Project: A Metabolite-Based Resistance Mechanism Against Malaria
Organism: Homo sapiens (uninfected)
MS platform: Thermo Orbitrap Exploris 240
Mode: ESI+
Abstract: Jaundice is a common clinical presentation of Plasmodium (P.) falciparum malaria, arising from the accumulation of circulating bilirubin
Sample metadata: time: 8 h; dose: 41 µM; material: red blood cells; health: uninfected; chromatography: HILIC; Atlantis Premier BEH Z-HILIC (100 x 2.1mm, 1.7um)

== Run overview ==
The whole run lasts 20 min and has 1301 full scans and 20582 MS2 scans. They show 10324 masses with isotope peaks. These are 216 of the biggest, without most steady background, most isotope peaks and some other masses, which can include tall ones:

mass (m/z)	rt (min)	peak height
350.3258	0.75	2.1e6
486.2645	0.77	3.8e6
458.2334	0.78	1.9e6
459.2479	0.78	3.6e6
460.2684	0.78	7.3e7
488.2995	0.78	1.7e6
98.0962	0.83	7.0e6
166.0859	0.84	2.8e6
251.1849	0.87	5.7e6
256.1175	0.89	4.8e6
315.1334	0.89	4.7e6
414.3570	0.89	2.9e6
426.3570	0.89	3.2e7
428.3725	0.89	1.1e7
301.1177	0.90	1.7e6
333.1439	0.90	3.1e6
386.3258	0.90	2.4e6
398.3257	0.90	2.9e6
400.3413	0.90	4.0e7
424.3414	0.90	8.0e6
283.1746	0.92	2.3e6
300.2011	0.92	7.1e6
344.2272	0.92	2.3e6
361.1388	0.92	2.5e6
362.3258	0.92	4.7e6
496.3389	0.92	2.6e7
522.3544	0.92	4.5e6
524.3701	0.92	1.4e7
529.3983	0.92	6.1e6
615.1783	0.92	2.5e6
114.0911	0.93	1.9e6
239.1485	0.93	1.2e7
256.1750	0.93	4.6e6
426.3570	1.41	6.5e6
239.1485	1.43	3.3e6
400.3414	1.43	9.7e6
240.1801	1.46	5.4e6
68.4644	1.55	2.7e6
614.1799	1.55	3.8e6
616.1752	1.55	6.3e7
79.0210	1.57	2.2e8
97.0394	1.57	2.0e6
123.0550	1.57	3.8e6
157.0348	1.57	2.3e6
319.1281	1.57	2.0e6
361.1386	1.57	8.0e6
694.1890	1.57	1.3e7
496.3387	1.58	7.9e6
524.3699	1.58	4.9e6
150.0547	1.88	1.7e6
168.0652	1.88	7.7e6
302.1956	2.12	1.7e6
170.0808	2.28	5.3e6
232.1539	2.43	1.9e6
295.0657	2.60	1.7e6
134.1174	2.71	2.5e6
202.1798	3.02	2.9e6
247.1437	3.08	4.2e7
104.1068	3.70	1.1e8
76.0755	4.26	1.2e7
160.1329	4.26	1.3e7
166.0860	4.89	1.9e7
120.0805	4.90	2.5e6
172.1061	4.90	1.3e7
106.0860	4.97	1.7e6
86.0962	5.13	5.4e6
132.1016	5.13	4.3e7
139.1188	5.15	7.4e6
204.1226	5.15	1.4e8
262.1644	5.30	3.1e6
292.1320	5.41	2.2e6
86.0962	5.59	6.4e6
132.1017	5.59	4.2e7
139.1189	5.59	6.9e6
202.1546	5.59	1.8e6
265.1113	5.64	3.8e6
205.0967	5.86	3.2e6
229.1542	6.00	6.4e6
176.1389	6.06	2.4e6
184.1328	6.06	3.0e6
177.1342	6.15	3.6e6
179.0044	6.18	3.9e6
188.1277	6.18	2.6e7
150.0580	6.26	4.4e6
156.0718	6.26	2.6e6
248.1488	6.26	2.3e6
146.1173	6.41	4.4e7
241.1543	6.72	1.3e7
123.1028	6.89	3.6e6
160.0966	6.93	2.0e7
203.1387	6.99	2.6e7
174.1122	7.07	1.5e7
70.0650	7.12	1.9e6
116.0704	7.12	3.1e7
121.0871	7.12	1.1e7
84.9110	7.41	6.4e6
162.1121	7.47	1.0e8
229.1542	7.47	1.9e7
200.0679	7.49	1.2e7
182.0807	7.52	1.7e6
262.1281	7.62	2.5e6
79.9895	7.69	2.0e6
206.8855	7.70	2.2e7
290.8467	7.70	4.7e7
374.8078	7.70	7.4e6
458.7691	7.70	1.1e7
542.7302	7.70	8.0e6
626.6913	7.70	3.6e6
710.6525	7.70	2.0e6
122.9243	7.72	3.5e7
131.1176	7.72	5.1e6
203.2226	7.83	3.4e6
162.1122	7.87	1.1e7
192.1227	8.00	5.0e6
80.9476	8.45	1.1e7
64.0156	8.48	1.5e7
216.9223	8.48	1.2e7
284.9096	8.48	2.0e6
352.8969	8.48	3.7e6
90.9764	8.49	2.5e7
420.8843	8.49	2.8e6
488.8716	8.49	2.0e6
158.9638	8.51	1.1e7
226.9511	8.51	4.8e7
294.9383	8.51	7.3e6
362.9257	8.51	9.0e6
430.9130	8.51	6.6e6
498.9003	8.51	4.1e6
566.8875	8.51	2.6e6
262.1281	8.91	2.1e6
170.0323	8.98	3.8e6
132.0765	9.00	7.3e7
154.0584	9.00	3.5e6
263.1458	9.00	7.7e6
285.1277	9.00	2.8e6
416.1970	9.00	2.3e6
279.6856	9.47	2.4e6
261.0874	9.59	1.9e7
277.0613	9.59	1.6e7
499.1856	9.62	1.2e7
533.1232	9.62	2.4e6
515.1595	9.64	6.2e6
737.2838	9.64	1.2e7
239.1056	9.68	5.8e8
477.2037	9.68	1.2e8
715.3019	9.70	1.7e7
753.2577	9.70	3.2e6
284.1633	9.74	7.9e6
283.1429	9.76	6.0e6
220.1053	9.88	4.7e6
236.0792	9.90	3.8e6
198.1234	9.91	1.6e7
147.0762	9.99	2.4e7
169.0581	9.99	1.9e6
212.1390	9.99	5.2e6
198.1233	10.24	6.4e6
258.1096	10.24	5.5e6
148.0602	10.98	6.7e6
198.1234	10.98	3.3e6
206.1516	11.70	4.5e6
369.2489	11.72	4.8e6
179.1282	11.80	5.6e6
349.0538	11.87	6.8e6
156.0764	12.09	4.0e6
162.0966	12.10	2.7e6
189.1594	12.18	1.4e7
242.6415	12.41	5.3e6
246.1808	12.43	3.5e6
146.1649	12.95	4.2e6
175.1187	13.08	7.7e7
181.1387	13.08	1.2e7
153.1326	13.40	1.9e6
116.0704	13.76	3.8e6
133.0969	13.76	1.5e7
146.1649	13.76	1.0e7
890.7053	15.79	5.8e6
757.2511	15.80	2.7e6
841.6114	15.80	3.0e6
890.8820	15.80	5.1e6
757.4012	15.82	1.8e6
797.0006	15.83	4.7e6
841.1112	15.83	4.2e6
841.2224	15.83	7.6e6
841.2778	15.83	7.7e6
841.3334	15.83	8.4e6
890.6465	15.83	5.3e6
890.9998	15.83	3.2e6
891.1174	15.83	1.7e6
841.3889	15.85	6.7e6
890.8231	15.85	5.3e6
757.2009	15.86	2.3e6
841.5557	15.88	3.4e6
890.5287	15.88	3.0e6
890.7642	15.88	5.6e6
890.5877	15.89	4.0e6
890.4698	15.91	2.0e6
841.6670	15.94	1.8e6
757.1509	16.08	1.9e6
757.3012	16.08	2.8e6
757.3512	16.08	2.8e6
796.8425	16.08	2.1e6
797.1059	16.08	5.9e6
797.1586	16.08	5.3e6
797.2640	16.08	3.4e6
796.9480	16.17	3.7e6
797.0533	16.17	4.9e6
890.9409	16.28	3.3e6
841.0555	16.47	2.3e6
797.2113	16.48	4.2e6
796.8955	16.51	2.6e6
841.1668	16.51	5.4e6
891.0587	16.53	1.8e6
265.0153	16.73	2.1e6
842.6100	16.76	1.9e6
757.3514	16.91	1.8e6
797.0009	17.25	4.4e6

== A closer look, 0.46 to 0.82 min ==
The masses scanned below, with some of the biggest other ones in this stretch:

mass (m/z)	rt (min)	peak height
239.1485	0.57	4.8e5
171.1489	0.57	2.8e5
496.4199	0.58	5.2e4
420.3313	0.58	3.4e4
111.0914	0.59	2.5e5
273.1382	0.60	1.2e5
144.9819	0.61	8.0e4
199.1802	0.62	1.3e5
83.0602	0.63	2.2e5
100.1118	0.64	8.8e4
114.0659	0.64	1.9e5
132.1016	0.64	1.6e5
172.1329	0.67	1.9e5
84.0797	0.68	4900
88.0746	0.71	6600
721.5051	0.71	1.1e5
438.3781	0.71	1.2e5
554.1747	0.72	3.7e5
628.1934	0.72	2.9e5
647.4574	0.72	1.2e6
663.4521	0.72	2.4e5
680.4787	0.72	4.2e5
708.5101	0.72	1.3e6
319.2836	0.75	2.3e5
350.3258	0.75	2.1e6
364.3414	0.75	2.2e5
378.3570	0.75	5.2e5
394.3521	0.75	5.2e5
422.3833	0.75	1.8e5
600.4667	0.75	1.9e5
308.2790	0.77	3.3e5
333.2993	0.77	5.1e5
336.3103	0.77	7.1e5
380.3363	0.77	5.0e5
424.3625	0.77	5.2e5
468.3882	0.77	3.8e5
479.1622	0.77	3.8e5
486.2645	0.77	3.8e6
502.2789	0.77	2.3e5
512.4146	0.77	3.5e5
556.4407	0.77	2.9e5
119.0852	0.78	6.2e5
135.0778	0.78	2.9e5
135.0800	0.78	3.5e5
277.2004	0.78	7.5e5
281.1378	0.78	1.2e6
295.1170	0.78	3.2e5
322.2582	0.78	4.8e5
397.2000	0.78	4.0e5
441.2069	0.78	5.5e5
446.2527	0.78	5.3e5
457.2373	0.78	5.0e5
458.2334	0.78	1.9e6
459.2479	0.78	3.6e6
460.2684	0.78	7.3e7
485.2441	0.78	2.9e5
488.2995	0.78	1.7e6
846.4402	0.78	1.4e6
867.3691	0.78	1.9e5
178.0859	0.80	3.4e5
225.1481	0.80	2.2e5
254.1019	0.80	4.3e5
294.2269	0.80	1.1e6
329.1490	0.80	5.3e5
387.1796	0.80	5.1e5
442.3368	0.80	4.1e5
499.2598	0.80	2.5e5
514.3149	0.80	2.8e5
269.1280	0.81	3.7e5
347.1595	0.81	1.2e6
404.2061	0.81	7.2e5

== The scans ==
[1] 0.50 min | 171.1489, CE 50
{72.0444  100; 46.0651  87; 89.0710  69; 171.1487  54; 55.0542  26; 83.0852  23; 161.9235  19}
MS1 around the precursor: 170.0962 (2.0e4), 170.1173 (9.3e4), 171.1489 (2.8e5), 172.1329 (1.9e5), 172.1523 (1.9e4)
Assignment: 3-Cyclohexyl-1,1-dimethylurea, CN(C)C(=O)NC1CCCCC1; C9H18N2O, [M+H]+. No standard was run. Confidence 0.92. Class: Organic carbonic acids and derivatives.
Annotated peaks: 171.1487: C9H19N2O+ precursor; 89.0710: C3H9N2O+ (loss of C6H10); 83.0852: C6H11+ (piece *C1CCCCC1); 72.0444: C3H6NO+ (loss of C6H13N); 55.0542: C4H7+; 46.0651: C2H8N+
Structure candidates for C9H18N2O [M+H]+, most likely first: 3-Cyclohexyl-1,1-dimethylurea, CN(C)C(=O)NC1CCCCC1, p=0.92; none of these, p=0.08

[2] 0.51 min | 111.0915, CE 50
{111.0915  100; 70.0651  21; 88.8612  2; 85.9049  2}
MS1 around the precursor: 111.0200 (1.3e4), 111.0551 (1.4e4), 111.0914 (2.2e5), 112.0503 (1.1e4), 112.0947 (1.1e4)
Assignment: Composition C6H11N2+; not identified further. Confidence 0.99.
Annotated peaks: 111.0915: C6H11N2+ precursor; 70.0651: C4H8N+ (loss of C2H3N)

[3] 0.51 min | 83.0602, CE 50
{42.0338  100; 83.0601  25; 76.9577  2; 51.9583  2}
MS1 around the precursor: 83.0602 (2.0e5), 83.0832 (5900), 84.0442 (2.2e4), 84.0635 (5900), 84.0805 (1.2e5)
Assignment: Composition C4H7N2+; not identified further. Confidence 1.00.
Annotated peaks: 83.0601: C4H7N2+ precursor; 42.0338: C2H4N+ (loss of C2H3N)

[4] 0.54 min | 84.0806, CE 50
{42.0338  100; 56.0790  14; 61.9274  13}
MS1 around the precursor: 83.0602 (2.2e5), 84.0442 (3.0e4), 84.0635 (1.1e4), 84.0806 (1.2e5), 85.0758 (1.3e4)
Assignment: Composition C5H10N+; not identified further. May be an in-source fragment. Confidence 1.00.
Annotated peaks: 42.0338: C2H4N+ (loss of C3H6)

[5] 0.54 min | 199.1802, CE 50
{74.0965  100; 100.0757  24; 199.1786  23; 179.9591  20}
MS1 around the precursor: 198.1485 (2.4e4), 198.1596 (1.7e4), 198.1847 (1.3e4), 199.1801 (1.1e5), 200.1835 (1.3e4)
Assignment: Ion C11H23N2O+, likely [M+H]+ of C11H22N2O; structure open. Confidence 0.90. Class: Organic carbonic acids and derivatives.
Annotated peaks: 199.1786: C11H23N2O+ precursor; 100.0757: C5H10NO+ (loss of C6H13N); 74.0965: C4H12N+
Structure candidates for C11H22N2O [M+H]+, most likely first: 3-cyclohexyl-1,1-diethylurea, CCN(CC)C(=O)NC1CCCCC1, p=0.37; none of these, p=0.63

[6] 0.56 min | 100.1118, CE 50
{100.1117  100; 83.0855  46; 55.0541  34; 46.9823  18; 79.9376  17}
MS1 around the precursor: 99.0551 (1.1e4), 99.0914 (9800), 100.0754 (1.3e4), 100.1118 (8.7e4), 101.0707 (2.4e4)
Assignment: Composition C6H14N+; not identified further. Confidence 1.00.
Annotated peaks: 100.1117: C6H14N+ precursor; 83.0855: C6H11+ (loss of NH3); 55.0541: C4H7+ (loss of C2H7N)

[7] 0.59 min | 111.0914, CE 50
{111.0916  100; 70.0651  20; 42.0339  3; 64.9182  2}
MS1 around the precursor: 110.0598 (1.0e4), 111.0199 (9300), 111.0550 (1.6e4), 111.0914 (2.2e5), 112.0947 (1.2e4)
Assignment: Composition C6H11N2+; not identified further. Confidence 0.99.
Annotated peaks: 111.0916: C6H11N2+ precursor; 70.0651: C4H8N+ (loss of C2H3N); 42.0339: C2H4N+ (loss of C4H7N)

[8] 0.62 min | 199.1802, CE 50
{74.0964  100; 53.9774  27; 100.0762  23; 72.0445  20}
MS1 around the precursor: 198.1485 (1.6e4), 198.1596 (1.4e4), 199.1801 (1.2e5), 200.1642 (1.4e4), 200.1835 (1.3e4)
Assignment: Ion C11H23N2O+, likely [M+H]+ of C11H22N2O; structure open. Confidence 0.93.
Annotated peaks: 100.0762: C5H10NO+ (loss of C6H13N); 74.0964: C4H12N+; 72.0445: C3H6NO+
Structure candidates for C11H22N2O [M+H]+, most likely first: 3-cyclohexyl-1,1-diethylurea, CCN(CC)C(=O)NC1CCCCC1, p=0.20; none of these, p=0.80

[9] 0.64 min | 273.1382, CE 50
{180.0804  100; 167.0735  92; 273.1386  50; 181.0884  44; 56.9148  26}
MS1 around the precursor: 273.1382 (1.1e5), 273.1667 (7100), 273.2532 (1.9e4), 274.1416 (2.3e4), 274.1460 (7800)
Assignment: Composition C19H17N2+; not identified further. Confidence 0.93.
Annotated peaks: 273.1386: C19H17N2+ precursor; 181.0884: C13H11N+•; 180.0804: C13H10N+ (loss of C6H7N); 167.0735: C12H9N+•
Structure candidates, most likely first: N,N'-diphenylbenzenecarboximidamide, c1ccc(N=C(Nc2ccccc2)c2ccccc2)cc1 as [M+H]+, p=0.07; 1-methyl-9-(1-methylpyridin-1-ium-2-yl)carbazole, Cc1cccc2c3ccccc3n(-c3cccc[n+]3C)c12 as [M]+, p=0.03; none of these, p=0.90

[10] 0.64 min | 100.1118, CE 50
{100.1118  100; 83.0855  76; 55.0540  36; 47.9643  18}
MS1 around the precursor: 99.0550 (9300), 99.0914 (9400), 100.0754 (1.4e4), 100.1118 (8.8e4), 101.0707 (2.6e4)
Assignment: Composition C6H14N+; not identified further. Confidence 1.00.
Annotated peaks: 100.1118: C6H14N+ precursor; 83.0855: C6H11+ (loss of NH3); 55.0540: C4H7+ (loss of C2H7N)

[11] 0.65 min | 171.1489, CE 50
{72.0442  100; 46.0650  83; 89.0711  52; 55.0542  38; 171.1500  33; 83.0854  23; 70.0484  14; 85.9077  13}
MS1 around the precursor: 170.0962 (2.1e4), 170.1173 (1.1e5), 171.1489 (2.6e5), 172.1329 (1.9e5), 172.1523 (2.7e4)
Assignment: 3-Cyclohexyl-1,1-dimethylurea, CN(C)C(=O)NC1CCCCC1; C9H18N2O, [M+H]+. No standard was run. Confidence 0.92.
Annotated peaks: 171.1500: C9H19N2O+ precursor; 89.0711: C3H9N2O+ (loss of C6H10); 83.0854: C6H11+ (piece *C1CCCCC1); 72.0442: C3H6NO+ (loss of C6H13N); 55.0542: C4H7+; 46.0650: C2H8N+
Structure candidates for C9H18N2O [M+H]+, most likely first: 3-Cyclohexyl-1,1-dimethylurea, CN(C)C(=O)NC1CCCCC1, p=0.92; none of these, p=0.08

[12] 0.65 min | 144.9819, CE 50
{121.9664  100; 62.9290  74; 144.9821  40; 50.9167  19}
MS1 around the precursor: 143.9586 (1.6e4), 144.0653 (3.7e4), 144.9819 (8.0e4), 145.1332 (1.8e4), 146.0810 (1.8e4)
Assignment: Likely inorganic or metal-containing ion. This scan alone may not settle the call. Confidence 0.78.

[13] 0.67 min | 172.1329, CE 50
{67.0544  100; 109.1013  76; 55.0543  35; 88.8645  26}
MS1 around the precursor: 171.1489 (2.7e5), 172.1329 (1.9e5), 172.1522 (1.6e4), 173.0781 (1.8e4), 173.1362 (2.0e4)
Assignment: Composition C9H18NO2+; not identified further. Confidence 1.00.
Annotated peaks: 109.1013: C8H13+ (loss of CH5NO2); 67.0544: C5H7+; 55.0543: C4H7+

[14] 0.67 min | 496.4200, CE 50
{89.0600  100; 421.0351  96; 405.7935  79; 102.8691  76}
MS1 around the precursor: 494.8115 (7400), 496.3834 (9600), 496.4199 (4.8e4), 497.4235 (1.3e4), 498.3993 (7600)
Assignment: Ion formula probably C26H58NO7+. This scan alone may not settle the call. Some main peaks are unassigned, so the spectrum may be mixed.

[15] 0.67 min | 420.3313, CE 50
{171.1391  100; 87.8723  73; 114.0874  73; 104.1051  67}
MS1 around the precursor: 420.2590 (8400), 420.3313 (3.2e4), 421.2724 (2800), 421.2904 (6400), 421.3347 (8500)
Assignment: Ion formula probably C22H46NO6+. This scan alone may not settle the call.

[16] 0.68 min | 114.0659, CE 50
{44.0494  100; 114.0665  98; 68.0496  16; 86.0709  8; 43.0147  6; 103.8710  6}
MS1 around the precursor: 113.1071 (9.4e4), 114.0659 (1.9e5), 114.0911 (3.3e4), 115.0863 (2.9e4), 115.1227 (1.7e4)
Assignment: Likely Creatinine, CN1CC(=O)NC1=N (C4H7N3O, [M+H]+). Confidence 0.85.
Annotated peaks: 114.0665: C4H8N3O+ precursor; 86.0709: C3H8N3+ (loss of CO); 44.0494: C2H6N+ (loss of C2H2N2O)
Structure candidates for C4H7N3O [M+H]+, most likely first: Creatinine, CN1CC(=O)NC1=N, p=0.85; none of these, p=0.15

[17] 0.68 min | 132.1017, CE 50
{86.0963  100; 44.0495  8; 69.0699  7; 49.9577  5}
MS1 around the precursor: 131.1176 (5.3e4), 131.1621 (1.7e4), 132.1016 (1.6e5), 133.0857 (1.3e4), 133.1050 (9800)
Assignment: [M+H]+ of C6H13NO2; probably Leucine, CC(C)CC(N)C(=O)O or a near isomer. Confidence 0.82.
Annotated peaks: 86.0963: C5H12N+ (loss of CH2O2); 69.0699: C5H9+ (loss of CH5NO2); 44.0495: C2H6N+ (loss of C4H8O2)

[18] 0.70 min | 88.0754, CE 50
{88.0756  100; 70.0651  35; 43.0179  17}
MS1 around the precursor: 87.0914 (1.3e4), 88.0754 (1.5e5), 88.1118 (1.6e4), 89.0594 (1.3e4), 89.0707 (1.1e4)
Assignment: Ion C4H10NO+, likely [M+H]+ of C4H9NO; structure open. Confidence 0.88.
Annotated peaks: 88.0756: C4H10NO+ precursor; 70.0651: C4H8N+ (loss of H2O); 43.0179: C2H3O+ (loss of C2H7N)
Structure candidates for C4H9NO [M+H]+, most likely first: Dimethylacetamide, CC(=O)N(C)C, p=0.24; 3-aminobutan-2-one, CC(=O)C(C)N, p=0.07; pyrrolidin-3-ol, OC1CCNC1, p=0.04; 2-(1-Aziridinyl)ethanol, OCCN1CC1, p=0.03; none of these, p=0.62

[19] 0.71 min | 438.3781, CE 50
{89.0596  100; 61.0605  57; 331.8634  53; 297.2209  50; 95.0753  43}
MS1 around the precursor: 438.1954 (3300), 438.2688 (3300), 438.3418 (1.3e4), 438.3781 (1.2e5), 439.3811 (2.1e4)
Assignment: Composition C23H52NO6+; not identified further. This scan alone may not settle the call. Some main peaks are unassigned, so the spectrum may be mixed.

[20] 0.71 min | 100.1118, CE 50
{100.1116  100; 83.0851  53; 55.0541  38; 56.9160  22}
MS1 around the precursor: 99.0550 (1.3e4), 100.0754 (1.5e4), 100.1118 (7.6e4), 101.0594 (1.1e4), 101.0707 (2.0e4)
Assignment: Composition C6H14N+; not identified further. Confidence 1.00.
Annotated peaks: 100.1116: C6H14N+ precursor; 83.0851: C6H11+ (loss of NH3); 55.0541: C4H7+ (loss of C2H7N)

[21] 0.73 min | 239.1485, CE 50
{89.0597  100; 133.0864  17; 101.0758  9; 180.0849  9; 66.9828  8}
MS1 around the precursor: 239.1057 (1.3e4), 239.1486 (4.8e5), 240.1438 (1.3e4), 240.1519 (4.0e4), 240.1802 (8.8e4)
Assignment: [M+H]+ of C10H22O6; best candidate, uncertain: pentaethylene glycol, OCCOCCOCCOCCOCCO. Confidence 0.52.
Annotated peaks: 133.0864: C6H13O3+; 89.0597: C4H9O2+
Structure candidates for C10H22O6 [M+H]+, most likely first: pentaethylene glycol, OCCOCCOCCOCCOCCO, p=0.52; none of these, p=0.48

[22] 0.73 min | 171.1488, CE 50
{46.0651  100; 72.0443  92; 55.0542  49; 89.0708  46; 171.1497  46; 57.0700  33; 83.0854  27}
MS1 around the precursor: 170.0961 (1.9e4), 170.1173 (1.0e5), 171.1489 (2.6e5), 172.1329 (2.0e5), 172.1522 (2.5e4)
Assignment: 3-Cyclohexyl-1,1-dimethylurea, CN(C)C(=O)NC1CCCCC1; C9H18N2O, [M+H]+. No standard was run. Confidence 0.92.
Annotated peaks: 171.1497: C9H19N2O+ precursor; 89.0708: C3H9N2O+ (loss of C6H10); 83.0854: C6H11+ (piece *C1CCCCC1); 72.0443: C3H6NO+ (loss of C6H13N); 57.0700: C4H9+; 55.0542: C4H7+; 46.0651: C2H8N+
Structure candidates for C9H18N2O [M+H]+, most likely first: 3-Cyclohexyl-1,1-dimethylurea, CN(C)C(=O)NC1CCCCC1, p=0.92; none of these, p=0.08

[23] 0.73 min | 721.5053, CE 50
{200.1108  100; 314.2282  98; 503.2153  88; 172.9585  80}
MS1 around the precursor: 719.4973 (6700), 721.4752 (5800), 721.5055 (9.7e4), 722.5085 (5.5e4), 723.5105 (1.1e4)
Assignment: Ion formula probably C44H70N2O4P+. This ion alone may not settle the call. Some main peaks are unassigned, so the spectrum may be mixed.

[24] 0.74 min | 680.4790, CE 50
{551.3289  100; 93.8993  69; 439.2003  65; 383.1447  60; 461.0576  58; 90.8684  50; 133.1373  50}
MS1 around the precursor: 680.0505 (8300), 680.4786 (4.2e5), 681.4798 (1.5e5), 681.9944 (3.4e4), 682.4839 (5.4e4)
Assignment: Composition C42H67NO4P+; not identified further. This scan alone may not settle the call. Some main peaks are unassigned, so the spectrum may be mixed.

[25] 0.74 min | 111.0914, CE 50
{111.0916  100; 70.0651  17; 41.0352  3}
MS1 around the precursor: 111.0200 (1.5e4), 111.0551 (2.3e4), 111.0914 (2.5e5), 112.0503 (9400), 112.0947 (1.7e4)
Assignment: Composition C6H11N2+; not identified further. This scan alone may not settle the call. Confidence 0.97.
Annotated peaks: 111.0916: C6H11N2+ precursor; 70.0651: C4H8N+ (loss of C2H3N)

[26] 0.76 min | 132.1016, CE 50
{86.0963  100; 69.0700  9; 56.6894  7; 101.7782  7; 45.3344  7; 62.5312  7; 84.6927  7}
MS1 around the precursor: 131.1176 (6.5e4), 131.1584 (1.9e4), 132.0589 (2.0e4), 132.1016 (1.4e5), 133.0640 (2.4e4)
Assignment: Tentatively Isoleucine, CCC(C)C(N)C(=O)O or a related isomer (C6H13NO2, [M+H]+). Confidence 0.53.
Annotated peaks: 86.0963: C5H12N+ (loss of CH2O2); 69.0700: C5H9+ (loss of CH5NO2)
Structure candidates for C6H13NO2 [M+H]+, most likely first: Isoleucine, CCC(C)C(N)C(=O)O, p=0.30; Leucine, CC(C)CC(N)C(=O)O, p=0.09; Norleucine, CCCCC(N)C(=O)O, p=0.03; none of these, p=0.58

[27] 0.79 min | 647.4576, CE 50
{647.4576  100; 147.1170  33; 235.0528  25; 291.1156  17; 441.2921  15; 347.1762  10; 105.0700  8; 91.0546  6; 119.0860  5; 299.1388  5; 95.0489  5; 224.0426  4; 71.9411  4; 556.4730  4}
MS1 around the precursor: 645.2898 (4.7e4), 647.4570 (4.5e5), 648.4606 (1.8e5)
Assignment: [M+H]+ of C42H63O3P; best candidate, uncertain: Irgafos 168, CC(C)(C)c1ccc(OP(Oc2ccc(C(C)(C)C)cc2C(C)(C)C)Oc2ccc(C(C)(C)C)cc2C(C)(C)C)c(C(C)(C)C)c1. Confidence 0.58. Class: Benzene and substituted derivatives.
Annotated peaks: 647.4576: C42H64O3P+ precursor; 347.1762: C20H28O3P+; 291.1156: C23H15+; 147.1170: C11H15+; 119.0860: C9H11+; 105.0700: C8H9+; 91.0546: C7H7+
Structure candidates for C42H63O3P [M+H]+, most likely first: Irgafos 168, CC(C)(C)c1ccc(OP(Oc2ccc(C(C)(C)C)cc2C(C)(C)C)Oc2ccc(C(C)(C)C)cc2C(C)(C)C)c(C(C)(C)C)c1, p=0.58; tris(3,5-ditert-butylphenyl) phosphite, CC(C)(C)c1cc(OP(Oc2cc(C(C)(C)C)cc(C(C)(C)C)c2)Oc2cc(C(C)(C)C)cc(C(C)(C)C)c2)cc(C(C)(C)C)c1, p=0.03; tris(2,5-ditert-butylphenyl) phosphite, CC(C)(C)c1ccc(C(C)(C)C)c(OP(Oc2cc(C(C)(C)C)ccc2C(C)(C)C)Oc2cc(C(C)(C)C)ccc2C(C)(C)C)c1, p=0.03; none of these, p=0.36

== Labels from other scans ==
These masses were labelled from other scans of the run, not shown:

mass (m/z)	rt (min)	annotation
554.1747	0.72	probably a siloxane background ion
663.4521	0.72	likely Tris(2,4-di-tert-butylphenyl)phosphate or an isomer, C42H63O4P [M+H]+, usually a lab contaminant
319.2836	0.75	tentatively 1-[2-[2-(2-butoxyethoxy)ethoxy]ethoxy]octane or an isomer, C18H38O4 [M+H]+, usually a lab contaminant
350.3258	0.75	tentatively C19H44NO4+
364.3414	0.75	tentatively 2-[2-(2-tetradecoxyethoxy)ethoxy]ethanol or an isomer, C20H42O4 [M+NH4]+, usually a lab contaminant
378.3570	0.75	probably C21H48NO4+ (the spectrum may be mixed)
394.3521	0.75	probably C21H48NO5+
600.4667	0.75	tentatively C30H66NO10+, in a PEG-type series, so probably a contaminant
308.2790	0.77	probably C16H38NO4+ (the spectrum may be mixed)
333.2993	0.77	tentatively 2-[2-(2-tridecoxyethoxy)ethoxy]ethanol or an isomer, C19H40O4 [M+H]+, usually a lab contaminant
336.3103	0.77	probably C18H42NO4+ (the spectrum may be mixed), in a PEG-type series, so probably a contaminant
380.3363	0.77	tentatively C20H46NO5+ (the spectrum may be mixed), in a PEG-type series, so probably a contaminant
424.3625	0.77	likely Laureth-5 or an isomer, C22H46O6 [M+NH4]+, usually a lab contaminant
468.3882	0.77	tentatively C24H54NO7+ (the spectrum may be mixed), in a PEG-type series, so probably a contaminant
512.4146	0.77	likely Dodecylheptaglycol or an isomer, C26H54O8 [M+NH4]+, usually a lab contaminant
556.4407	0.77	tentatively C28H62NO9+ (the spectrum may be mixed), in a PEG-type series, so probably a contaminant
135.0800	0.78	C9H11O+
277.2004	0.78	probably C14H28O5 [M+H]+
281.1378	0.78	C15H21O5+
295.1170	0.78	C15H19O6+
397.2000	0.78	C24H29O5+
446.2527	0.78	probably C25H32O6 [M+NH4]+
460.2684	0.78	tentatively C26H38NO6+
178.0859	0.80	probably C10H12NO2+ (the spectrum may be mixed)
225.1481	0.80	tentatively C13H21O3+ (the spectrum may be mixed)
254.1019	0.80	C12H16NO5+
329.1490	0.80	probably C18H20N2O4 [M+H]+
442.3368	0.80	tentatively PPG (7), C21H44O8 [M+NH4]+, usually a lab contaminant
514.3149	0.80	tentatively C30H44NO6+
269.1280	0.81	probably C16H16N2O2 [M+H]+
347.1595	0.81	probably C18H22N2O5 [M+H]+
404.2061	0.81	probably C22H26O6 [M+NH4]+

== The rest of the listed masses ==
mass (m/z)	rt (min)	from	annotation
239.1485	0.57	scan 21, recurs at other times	tentatively pentaethylene glycol, C10H22O6 [M+H]+, usually a lab contaminant (perhaps background, or a peak's tail)
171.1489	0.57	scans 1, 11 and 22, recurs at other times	3-Cyclohexyl-1,1-dimethylurea, C9H18N2O [M+H]+ (perhaps background, or a peak's tail)
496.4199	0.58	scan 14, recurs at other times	tentatively C26H58NO7+ (the spectrum may be mixed) (perhaps background, or a peak's tail)
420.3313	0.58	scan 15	tentatively C22H46NO6+
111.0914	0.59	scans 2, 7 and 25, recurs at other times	C6H11N2+ (perhaps background, or a peak's tail)
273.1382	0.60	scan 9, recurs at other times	C19H17N2+ (perhaps background, or a peak's tail)
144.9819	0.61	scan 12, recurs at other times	probably an inorganic or metal-containing ion (perhaps background, or a peak's tail)
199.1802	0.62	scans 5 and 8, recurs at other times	probably C11H22N2O [M+H]+ (perhaps background, or a peak's tail)
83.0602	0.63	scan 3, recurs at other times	C4H7N2+ (perhaps background, or a peak's tail)
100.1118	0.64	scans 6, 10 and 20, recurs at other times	C6H14N+ (perhaps background, or a peak's tail)
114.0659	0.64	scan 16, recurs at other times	likely Creatinine, C4H7N3O [M+H]+ (perhaps background, or a peak's tail)
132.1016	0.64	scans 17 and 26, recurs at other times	likely Leucine or an isomer, C6H13NO2 [M+H]+ (perhaps background, or a peak's tail)
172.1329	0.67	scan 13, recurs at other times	C9H18NO2+ (perhaps background, or a peak's tail)
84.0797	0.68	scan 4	C5H10N+
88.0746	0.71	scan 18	probably C4H9NO [M+H]+
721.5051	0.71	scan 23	tentatively C44H70N2O4P+ (the spectrum may be mixed)
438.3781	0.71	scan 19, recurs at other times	probably C23H52NO6+ (the spectrum may be mixed) (perhaps background, or a peak's tail)
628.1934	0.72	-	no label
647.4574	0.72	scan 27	tentatively Irgafos 168, C42H63O3P [M+H]+, usually a lab contaminant
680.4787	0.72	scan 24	probably C42H67NO4P+ (the spectrum may be mixed)
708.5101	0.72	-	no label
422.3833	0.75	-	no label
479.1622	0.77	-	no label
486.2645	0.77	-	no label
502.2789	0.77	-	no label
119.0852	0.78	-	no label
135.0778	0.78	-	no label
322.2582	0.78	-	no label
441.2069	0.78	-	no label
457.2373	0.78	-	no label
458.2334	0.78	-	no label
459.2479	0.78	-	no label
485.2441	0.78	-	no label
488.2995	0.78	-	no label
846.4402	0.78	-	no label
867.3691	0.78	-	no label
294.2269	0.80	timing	probably [M+NH4]+ of the molecule that gives 277.2004 (C14H28O5)
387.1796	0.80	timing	probably [M+H]+ of the molecule that gives 404.2061 (C22H26O6)
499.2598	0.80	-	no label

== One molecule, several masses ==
- At 0.78 min, 2 masses probably come from one molecule, C14H28O5: 277.2004 [M+H]+ and 294.2269 [M+NH4]+.
- At 0.81 min, 2 masses probably come from one molecule, C22H26O6: 404.2061 [M+NH4]+ and 387.1796 [M+H]+.